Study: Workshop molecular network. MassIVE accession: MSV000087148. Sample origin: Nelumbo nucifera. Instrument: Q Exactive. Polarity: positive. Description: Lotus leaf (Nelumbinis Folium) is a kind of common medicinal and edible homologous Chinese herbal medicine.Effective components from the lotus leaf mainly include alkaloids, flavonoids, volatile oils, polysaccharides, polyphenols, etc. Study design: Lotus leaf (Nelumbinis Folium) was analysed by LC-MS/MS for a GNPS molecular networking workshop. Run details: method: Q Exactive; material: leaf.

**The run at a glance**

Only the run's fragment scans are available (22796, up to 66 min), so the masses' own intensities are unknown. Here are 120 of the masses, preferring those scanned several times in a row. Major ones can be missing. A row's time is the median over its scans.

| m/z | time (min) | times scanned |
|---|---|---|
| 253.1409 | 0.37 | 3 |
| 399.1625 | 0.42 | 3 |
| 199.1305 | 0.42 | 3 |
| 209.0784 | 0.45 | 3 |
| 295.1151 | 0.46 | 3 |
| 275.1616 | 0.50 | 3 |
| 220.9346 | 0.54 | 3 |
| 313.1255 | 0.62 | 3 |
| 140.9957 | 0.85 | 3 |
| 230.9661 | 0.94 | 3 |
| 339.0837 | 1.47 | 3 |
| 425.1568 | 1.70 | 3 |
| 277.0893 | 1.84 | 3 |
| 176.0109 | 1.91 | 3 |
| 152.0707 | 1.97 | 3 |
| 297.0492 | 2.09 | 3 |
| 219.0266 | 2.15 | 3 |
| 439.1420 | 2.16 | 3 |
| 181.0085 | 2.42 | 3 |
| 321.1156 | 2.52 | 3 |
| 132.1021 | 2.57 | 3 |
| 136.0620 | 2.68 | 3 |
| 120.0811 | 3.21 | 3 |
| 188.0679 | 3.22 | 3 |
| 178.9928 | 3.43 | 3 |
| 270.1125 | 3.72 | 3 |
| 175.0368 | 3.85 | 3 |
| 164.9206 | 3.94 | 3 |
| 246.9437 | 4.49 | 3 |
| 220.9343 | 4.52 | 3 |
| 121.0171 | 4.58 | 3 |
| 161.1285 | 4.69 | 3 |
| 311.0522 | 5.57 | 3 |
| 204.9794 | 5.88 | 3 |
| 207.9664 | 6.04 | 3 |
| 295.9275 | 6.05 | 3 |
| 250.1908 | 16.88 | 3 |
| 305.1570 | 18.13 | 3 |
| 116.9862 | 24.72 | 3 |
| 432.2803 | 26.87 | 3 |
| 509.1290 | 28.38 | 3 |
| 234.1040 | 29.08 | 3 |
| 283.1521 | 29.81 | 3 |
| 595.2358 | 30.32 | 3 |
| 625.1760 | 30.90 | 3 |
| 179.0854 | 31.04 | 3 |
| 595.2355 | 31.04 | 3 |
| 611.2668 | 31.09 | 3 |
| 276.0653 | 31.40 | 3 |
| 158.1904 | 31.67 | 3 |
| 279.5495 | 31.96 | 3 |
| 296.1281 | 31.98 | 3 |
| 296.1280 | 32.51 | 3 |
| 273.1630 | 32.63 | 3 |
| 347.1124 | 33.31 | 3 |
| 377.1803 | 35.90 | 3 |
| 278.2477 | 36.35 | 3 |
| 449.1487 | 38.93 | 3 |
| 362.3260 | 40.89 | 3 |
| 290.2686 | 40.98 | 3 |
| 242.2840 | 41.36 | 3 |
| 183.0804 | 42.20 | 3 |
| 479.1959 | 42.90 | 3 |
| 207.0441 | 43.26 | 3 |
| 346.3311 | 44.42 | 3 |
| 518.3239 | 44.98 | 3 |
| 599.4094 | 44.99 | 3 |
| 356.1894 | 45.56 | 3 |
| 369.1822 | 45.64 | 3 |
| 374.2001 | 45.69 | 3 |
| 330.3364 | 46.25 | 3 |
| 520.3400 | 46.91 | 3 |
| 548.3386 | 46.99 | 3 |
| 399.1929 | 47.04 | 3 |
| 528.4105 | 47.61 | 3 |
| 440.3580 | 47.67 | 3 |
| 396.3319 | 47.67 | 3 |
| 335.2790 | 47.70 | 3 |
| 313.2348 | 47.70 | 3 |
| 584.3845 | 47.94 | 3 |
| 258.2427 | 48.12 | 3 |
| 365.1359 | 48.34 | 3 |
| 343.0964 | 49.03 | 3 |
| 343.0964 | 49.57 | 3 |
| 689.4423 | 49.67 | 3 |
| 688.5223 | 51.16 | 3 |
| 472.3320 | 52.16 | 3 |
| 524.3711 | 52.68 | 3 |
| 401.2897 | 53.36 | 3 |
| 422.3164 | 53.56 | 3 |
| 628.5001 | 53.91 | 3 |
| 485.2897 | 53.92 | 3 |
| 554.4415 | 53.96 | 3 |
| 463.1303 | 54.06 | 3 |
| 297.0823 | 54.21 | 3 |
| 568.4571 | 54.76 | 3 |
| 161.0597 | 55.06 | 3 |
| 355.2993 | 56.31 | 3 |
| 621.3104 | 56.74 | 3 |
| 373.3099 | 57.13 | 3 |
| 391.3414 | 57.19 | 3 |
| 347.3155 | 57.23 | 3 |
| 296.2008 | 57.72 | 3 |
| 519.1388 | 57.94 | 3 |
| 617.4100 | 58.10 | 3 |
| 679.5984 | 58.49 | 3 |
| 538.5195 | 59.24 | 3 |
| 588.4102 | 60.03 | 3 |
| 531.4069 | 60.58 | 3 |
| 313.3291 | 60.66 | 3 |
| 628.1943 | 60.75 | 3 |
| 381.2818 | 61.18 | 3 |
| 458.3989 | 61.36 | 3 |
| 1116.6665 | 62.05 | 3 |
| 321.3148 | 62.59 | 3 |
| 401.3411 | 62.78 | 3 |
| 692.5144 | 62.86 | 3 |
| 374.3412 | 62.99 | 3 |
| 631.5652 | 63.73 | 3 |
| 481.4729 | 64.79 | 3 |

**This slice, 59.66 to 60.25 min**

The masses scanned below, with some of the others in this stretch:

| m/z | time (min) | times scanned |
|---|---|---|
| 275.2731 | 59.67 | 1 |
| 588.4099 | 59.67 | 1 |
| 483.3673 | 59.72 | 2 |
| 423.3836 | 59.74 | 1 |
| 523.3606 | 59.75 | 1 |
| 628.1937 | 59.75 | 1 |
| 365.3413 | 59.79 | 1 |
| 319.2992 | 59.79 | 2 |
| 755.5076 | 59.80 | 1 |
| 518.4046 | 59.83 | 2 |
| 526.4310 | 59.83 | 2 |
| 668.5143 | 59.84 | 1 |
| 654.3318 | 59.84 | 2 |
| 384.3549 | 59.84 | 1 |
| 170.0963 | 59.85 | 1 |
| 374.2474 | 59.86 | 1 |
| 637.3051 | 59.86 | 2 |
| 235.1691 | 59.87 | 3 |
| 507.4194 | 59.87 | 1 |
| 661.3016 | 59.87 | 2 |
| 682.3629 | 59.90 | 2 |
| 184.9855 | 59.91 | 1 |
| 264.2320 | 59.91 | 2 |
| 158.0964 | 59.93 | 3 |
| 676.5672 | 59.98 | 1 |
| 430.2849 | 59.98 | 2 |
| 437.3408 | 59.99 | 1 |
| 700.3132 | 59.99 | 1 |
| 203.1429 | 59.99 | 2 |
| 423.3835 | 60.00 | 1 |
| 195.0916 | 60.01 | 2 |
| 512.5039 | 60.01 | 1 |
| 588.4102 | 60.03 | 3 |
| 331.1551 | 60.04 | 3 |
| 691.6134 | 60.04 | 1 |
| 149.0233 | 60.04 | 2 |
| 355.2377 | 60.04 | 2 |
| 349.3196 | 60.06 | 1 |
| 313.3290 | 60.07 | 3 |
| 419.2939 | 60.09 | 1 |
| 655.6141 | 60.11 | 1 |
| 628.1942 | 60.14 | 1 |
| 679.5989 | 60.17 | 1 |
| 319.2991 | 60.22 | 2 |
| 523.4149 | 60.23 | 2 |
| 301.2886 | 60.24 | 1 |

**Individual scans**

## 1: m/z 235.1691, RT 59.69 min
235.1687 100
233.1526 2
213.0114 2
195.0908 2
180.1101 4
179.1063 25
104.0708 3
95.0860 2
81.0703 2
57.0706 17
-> [M+H]+ of C15H22O2; a weak lead is 3,5-Ditert-butyl-4-hydroxybenzaldehyde, CC(C)(C)c1cc(C=O)cc(C(C)(C)C)c1O or something close to it. Estimated probability 0.54.
Possible structures for C15H22O2 [M+H]+ (probability):
3,5-Ditert-butyl-4-hydroxybenzaldehyde, CC(C)(C)c1cc(C=O)cc(C(C)(C)C)c1O 0.41
3,5-Di-tert-butylsalicylaldehyde, CC(C)(C)c1cc(C=O)c(O)c(C(C)(C)C)c1 0.06
other 0.53
Peak assignments:
57.0706: C4H9+
81.0703: C6H9+
95.0860: C7H11+
179.1063: C11H15O2+ (loss of C4H8)
235.1687: C15H23O2+ precursor

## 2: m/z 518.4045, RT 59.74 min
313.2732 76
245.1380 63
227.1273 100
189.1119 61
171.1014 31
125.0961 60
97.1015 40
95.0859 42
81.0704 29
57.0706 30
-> Best ion formula, uncertain: C28H56NO7+.
Peak assignments:
57.0706: C4H9+
81.0704: C6H9+
95.0859: C7H11+
97.1015: C7H13+
125.0961: C8H13O+
171.1014: C9H15O3+
189.1119: C9H17O4+
227.1273: C12H19O4+
245.1380: C12H21O5+
313.2732: C19H37O3+

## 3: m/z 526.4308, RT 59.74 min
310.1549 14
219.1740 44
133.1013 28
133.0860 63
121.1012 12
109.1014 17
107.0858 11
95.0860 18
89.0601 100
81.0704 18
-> Best ion formula, uncertain: C27H60NO8+. Estimated probability 0.69.
Possible structures for C27H56O8 [M+NH4]+ (probability):
CCCCCCCCCCCCCOCCOCCOCCOCCOCCOCCOCCO 0.44
CC(C)CCCCCCCCCCOCCOCCOCCOCCOCCOCCOCCO 0.03
other 0.53
Peak assignments:
81.0704: C6H9+
95.0860: C7H11+
107.0858: C8H11+
109.1014: C8H13+
121.1012: C9H13+
133.1013: C10H13+
219.1740: C15H23O+

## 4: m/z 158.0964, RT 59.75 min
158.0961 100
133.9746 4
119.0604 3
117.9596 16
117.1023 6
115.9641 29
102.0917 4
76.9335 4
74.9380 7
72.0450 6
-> Best ion formula, uncertain: C11H12N+. This spectrum alone may not be enough to confirm it.

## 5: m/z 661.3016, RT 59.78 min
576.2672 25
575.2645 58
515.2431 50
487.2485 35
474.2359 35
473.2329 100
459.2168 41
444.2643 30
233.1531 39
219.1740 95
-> Mass differences fit C6H10O4 to 515.2431.

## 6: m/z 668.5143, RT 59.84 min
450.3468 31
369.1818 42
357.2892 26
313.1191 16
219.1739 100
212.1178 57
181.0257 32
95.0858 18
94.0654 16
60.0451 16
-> By mass alone: 95.0858 C7H11+, 94.0654 C6H8N+.

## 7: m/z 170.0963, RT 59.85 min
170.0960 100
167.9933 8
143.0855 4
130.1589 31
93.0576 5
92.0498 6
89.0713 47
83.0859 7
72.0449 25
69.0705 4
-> Composition C12H12N+; not identified further. Much of the strong signal is not assigned to this ion.

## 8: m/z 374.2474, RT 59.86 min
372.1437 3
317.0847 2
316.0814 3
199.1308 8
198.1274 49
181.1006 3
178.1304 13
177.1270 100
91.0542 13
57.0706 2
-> C26H32NO+; most likely C26H31NO as [M+H]+. No structure assigned. Estimated probability 0.82.
Peak assignments:
91.0542: C7H7+
177.1270: C12H17O+
198.1274: C14H16N+

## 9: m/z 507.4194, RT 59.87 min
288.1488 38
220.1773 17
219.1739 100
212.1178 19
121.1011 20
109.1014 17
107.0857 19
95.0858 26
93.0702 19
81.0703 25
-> By mass alone: 121.1011 C9H13+, 109.1014 C8H13+, 107.0857 C8H11+, 95.0858 C7H11+, 93.0702 C7H9+, 81.0703 C6H9+.

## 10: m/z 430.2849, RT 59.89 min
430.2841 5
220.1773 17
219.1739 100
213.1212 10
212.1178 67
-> Best ion formula, uncertain: C28H36N3O+. Estimated probability 0.63.
Possible structures for C28H35N3O [M+H]+ (probability):
CC(C)(C)c1cc(CNC(=Nc2ccccc2)Nc2ccccc2)cc(C(C)(C)C)c1O (in silico) 0.13
other 0.87
Peak assignments:
212.1178: C13H14N3+
219.1739: C15H23O+
430.2841: C28H36N3O+ precursor

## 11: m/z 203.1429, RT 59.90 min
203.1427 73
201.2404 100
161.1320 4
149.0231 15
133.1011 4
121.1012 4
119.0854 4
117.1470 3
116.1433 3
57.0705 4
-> Best ion formula, uncertain: C14H19O+. Much of the strong signal is not assigned to this ion.

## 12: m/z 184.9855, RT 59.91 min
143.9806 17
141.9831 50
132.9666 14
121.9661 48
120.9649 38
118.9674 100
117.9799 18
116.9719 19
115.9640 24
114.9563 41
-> Reads as inorganic or metal-containing ion. Estimated probability 0.80.

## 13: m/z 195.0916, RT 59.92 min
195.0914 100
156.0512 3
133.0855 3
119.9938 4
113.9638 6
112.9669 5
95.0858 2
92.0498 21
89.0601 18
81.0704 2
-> Best ion formula, uncertain: C13H11N2+. May be an in-source fragment.

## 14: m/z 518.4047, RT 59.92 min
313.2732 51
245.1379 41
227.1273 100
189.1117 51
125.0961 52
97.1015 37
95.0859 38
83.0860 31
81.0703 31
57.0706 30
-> Best ion formula, uncertain: C28H56NO7+.
Peak assignments:
57.0706: C4H9+
81.0703: C6H9+
83.0860: C6H11+
95.0859: C7H11+
97.1015: C7H13+
125.0961: C8H13O+
189.1117: C9H17O4+
227.1273: C12H19O4+
245.1379: C12H21O5+
313.2732: C19H37O3+

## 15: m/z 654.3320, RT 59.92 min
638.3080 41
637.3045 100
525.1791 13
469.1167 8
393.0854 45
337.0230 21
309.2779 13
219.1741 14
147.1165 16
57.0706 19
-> [M+NH4]+ of C33H50O8P2; best candidate, uncertain: CC(C)(C)c1ccc(OP2(=O)OCC3(CO2)COP(=O)(Oc2ccc(C(C)(C)C)cc2C(C)(C)C)OC3)c(C(C)(C)C)c1. Estimated probability 0.59.
Possible structures for C33H50O8P2 [M+NH4]+ (probability):
CC(C)(C)c1ccc(OP2(=O)OCC3(CO2)COP(=O)(Oc2ccc(C(C)(C)C)cc2C(C)(C)C)OC3)c(C(C)(C)C)c1 0.59
other 0.41
Peak assignments:
57.0706: C4H9+
147.1165: C11H15+
219.1741: C15H23O+
337.0230: C11H15O8P2+
393.0854: C15H23O8P2+
469.1167: C21H27O8P2+
525.1791: C25H35O8P2+
637.3045: C33H51O8P2+ (loss of NH3)

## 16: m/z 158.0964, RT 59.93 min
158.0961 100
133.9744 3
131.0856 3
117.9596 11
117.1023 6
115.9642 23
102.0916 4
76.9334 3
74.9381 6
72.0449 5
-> Best ion formula, uncertain: C11H12N+. This spectrum alone may not be enough to confirm it.

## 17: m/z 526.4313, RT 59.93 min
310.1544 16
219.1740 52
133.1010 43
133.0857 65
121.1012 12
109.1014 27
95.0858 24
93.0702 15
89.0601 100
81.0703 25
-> By mass alone: 133.1010 C10H13+, 133.0857 C6H13O3+, 121.1012 C9H13+, 109.1014 C8H13+, 95.0858 C7H11+, 93.0702 C7H9+, 89.0601 C4H9O2+, 81.0703 C6H9+. Commonly read as 133.0857 (polyethylene glycol unit), 89.0601 (polyethylene glycol unit), though other structures fit.

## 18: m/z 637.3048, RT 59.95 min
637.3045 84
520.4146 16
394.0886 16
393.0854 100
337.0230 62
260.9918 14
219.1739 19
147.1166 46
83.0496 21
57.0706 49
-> Best ion formula, uncertain: C33H51O8P2+. This ion alone may not settle the call. Estimated probability 0.71.
Peak assignments:
57.0706: C4H9+
83.0496: C5H7O+
147.1166: C11H15+
219.1739: C15H23O+
260.9918: C5H11O8P2+
337.0230: C11H15O8P2+
393.0854: C15H23O8P2+
637.3045: C33H51O8P2+ precursor

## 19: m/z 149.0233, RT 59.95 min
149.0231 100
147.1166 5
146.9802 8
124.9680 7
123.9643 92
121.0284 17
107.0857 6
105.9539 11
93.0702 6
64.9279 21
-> Best ion formula, uncertain: C8H5O3+. Much of the strong signal is not assigned to this ion.

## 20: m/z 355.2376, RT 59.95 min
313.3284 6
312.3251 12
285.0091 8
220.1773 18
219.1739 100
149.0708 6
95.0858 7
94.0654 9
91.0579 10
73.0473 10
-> [M+H]+ of C22H30N2O2; a weak lead is 1-[(3,5-ditert-butyl-4-hydroxyphenyl)methyl]-3-phenylurea, CC(C)(C)c1cc(CNC(=O)Nc2ccccc2)cc(C(C)(C)C)c1O or something close to it. Estimated probability 0.51. Likely class: Benzene and substituted derivatives.
Possible structures for C22H30N2O2 [M+H]+ (probability):
1-[(3,5-ditert-butyl-4-hydroxyphenyl)methyl]-3-phenylurea, CC(C)(C)c1cc(CNC(=O)Nc2ccccc2)cc(C(C)(C)C)c1O 0.25
other 0.75
Peak assignments:
94.0654: C6H8N+
95.0858: C7H11+
149.0708: C8H9N2O+
219.1739: C15H23O+

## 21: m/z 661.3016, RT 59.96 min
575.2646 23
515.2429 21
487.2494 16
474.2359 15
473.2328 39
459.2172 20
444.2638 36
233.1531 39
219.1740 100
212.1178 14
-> No confident match or formula.

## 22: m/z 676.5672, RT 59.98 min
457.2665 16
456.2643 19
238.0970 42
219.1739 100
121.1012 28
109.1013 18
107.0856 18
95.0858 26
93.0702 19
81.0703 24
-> By mass alone: 121.1012 C9H13+, 109.1013 C8H13+, 107.0856 C8H11+, 95.0858 C7H11+, 93.0702 C7H9+, 81.0703 C6H9+.

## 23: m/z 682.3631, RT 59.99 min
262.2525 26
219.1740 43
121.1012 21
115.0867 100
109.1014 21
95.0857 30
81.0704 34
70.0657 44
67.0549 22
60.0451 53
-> By mass alone: 121.1012 C9H13+, 115.0867 C5H11N2O+, 109.1014 C8H13+, 95.0857 C7H11+, 81.0704 C6H9+.

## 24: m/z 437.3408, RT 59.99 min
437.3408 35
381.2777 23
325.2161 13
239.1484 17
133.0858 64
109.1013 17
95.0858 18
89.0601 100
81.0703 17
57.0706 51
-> Composition C30H45O2+; not identified further. Estimated probability 0.97.
Peak assignments:
57.0706: C4H9+
81.0703: C6H9+
95.0858: C7H11+
109.1013: C8H13+
325.2161: C22H29O2+
437.3408: C30H45O2+ precursor

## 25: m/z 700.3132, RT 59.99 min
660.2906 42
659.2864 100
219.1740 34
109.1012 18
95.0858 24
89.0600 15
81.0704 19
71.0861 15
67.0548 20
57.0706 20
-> By mass alone: 109.1012 C8H13+, 95.0858 C7H11+, 89.0600 C4H9O2+, 81.0704 C6H9+, 71.0861 C5H11+.

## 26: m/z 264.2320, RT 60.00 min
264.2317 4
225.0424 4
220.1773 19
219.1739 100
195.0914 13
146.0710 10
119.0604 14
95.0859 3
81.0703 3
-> Best ion formula, uncertain: C17H30NO+. Estimated probability 0.75. Likely class: Benzene and substituted derivatives.
Peak assignments:
219.1739: C15H23O+ (loss of C2H7N)
264.2317: C17H30NO+ precursor

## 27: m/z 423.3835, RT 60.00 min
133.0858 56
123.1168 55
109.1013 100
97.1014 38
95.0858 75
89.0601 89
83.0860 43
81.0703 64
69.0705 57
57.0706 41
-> C27H51O3+; most likely C27H50O3 as [M+H]+. No structure assigned. Estimated probability 0.88.
Peak assignments:
57.0706: C4H9+
69.0705: C5H9+
81.0703: C6H9+
83.0860: C6H11+
95.0858: C7H11+
97.1014: C7H13+
109.1013: C8H13+
123.1168: C9H15+

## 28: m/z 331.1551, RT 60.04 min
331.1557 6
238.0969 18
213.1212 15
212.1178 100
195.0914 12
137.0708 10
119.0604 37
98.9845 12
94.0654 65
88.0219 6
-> Best ion formula, uncertain: C20H19N4O+. Estimated probability 0.69. Likely class: Benzene and substituted derivatives.
Possible structures for C20H18N4O [M+H]+ (probability):
1-(N,N'-diphenylcarbamimidoyl)-3-phenylurea, O=C(NC(=Nc1ccccc1)Nc1ccccc1)Nc1ccccc1 0.34
other 0.66
Peak assignments:
94.0654: C6H8N+
119.0604: C7H7N2+
137.0708: C7H9N2O+
195.0914: C13H11N2+
212.1178: C13H14N3+
238.0969: C14H12N3O+ (loss of C6H7N)
331.1557: C20H19N4O+ precursor

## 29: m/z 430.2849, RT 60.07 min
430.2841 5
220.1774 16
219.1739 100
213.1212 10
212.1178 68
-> Best ion formula, uncertain: C28H36N3O+. Estimated probability 0.63.
Possible structures for C28H35N3O [M+H]+ (probability):
CC(C)(C)c1cc(CNC(=Nc2ccccc2)Nc2ccccc2)cc(C(C)(C)C)c1O (in silico) 0.13
other 0.87
Peak assignments:
212.1178: C13H14N3+
219.1739: C15H23O+
430.2841: C28H36N3O+ precursor

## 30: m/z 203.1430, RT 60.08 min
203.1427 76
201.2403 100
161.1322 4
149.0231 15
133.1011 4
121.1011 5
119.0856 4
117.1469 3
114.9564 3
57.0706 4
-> Best ion formula, uncertain: C14H19O+. Much of the strong signal is not assigned to this ion.

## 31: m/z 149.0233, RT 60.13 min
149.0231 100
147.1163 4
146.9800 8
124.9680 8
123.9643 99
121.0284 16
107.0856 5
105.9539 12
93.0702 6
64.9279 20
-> Best ion formula, uncertain: C8H5O3+. Much of the strong signal is not assigned to this ion.

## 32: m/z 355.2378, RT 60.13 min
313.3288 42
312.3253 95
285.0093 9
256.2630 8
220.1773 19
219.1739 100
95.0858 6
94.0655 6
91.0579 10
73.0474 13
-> [M+H]+ of C22H30N2O2; a weak lead is 1-[(3,5-ditert-butyl-4-hydroxyphenyl)methyl]-3-phenylurea, CC(C)(C)c1cc(CNC(=O)Nc2ccccc2)cc(C(C)(C)C)c1O or something close to it. Much of the strong signal is not assigned to this ion.

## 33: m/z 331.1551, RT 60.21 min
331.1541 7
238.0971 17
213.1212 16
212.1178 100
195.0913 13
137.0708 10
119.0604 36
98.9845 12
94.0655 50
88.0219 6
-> Best ion formula, uncertain: C20H19N4O+. Estimated probability 0.69. Likely class: Benzene and substituted derivatives.
Possible structures for C20H18N4O [M+H]+ (probability):
1-(N,N'-diphenylcarbamimidoyl)-3-phenylurea, O=C(NC(=Nc1ccccc1)Nc1ccccc1)Nc1ccccc1 0.34
other 0.66
Peak assignments:
94.0655: C6H8N+
119.0604: C7H7N2+
137.0708: C7H9N2O+
195.0913: C13H11N2+
212.1178: C13H14N3+
238.0971: C14H12N3O+ (loss of C6H7N)
331.1541: C20H19N4O+ precursor

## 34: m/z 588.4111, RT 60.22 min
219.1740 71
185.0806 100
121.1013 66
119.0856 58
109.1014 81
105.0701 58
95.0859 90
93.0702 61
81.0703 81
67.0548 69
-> By mass alone: 121.1013 C9H13+, 119.0856 C9H11+, 109.1014 C8H13+, 105.0701 C8H9+, 95.0859 C7H11+, 93.0702 C7H9+, 81.0703 C6H9+. Candidate ion formulas, none certain: C31H58NO9+, score 0.41.

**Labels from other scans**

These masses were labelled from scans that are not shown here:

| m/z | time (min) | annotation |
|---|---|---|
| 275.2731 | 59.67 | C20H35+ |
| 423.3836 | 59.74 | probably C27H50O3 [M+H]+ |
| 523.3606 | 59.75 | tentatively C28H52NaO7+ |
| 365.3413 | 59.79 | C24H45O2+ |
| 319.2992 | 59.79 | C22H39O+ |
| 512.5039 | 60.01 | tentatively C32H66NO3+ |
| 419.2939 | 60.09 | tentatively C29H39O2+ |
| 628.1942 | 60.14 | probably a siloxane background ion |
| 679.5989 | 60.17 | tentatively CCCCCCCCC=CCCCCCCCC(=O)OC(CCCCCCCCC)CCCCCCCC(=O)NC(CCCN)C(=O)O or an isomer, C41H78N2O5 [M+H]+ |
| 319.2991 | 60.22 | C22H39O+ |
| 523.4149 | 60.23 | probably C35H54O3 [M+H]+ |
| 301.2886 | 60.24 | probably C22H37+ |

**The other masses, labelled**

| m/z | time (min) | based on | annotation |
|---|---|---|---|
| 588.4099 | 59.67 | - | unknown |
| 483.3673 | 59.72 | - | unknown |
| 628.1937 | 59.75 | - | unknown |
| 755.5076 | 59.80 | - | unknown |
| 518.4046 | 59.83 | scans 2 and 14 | tentatively C28H56NO7+ |
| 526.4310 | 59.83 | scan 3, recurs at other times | tentatively C27H60NO8+ (perhaps background, or a peak's tail) |
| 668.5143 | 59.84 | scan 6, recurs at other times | unknown (perhaps background, or a peak's tail) |
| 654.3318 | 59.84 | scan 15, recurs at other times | tentatively CC(C)(C)c1ccc(OP2(=O)OCC3(CO2)COP(=O)(Oc2ccc(C(C)(C)C)cc2C(C)(C)C)OC3)c(C(C)(C)C)c1, C33H50O8P2 [M+NH4]+, usually a lab contaminant (perhaps background, or a peak's tail) |
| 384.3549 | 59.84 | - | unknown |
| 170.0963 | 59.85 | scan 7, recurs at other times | probably C12H12N+ (the spectrum may be mixed) (perhaps background, or a peak's tail) |
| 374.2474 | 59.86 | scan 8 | probably C26H31NO [M+H]+ |
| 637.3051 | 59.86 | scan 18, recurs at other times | tentatively C33H51O8P2+ (perhaps background, or a peak's tail) |
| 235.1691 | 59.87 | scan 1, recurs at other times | tentatively 3,5-Ditert-butyl-4-hydroxybenzaldehyde or an isomer, C15H22O2 [M+H]+, usually a lab contaminant (perhaps background, or a peak's tail) |
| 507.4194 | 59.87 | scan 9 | unknown |
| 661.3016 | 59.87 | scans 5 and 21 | unknown |
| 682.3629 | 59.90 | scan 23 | unknown |
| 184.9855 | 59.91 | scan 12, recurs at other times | probably an inorganic or metal-containing ion (perhaps background, or a peak's tail) |
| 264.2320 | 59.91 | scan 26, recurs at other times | tentatively C17H30NO+ (perhaps background, or a peak's tail) |
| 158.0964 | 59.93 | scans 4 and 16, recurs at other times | tentatively C11H12N+ (perhaps background, or a peak's tail) |
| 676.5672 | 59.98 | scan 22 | unknown |
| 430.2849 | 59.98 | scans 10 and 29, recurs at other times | tentatively C28H36N3O+ (perhaps background, or a peak's tail) |
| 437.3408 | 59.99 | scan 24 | C30H45O2+ |
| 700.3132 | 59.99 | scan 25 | unknown |
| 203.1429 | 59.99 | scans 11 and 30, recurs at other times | tentatively C14H19O+ (the spectrum may be mixed) (perhaps background, or a peak's tail) |
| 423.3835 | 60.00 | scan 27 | probably C27H50O3 [M+H]+ |
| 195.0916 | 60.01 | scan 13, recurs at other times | tentatively C13H11N2+ (perhaps background, or a peak's tail) |
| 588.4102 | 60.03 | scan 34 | unknown |
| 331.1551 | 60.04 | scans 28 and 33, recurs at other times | tentatively C20H19N4O+ (perhaps background, or a peak's tail) |
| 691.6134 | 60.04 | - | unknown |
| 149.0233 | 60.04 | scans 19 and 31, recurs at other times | tentatively C8H5O3+ (the spectrum may be mixed) (perhaps background, or a peak's tail) |
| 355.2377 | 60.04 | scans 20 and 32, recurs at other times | tentatively 1-[(3,5-ditert-butyl-4-hydroxyphenyl)methyl]-3-phenylurea or an isomer, C22H30N2O2 [M+H]+ (perhaps background, or a peak's tail) |
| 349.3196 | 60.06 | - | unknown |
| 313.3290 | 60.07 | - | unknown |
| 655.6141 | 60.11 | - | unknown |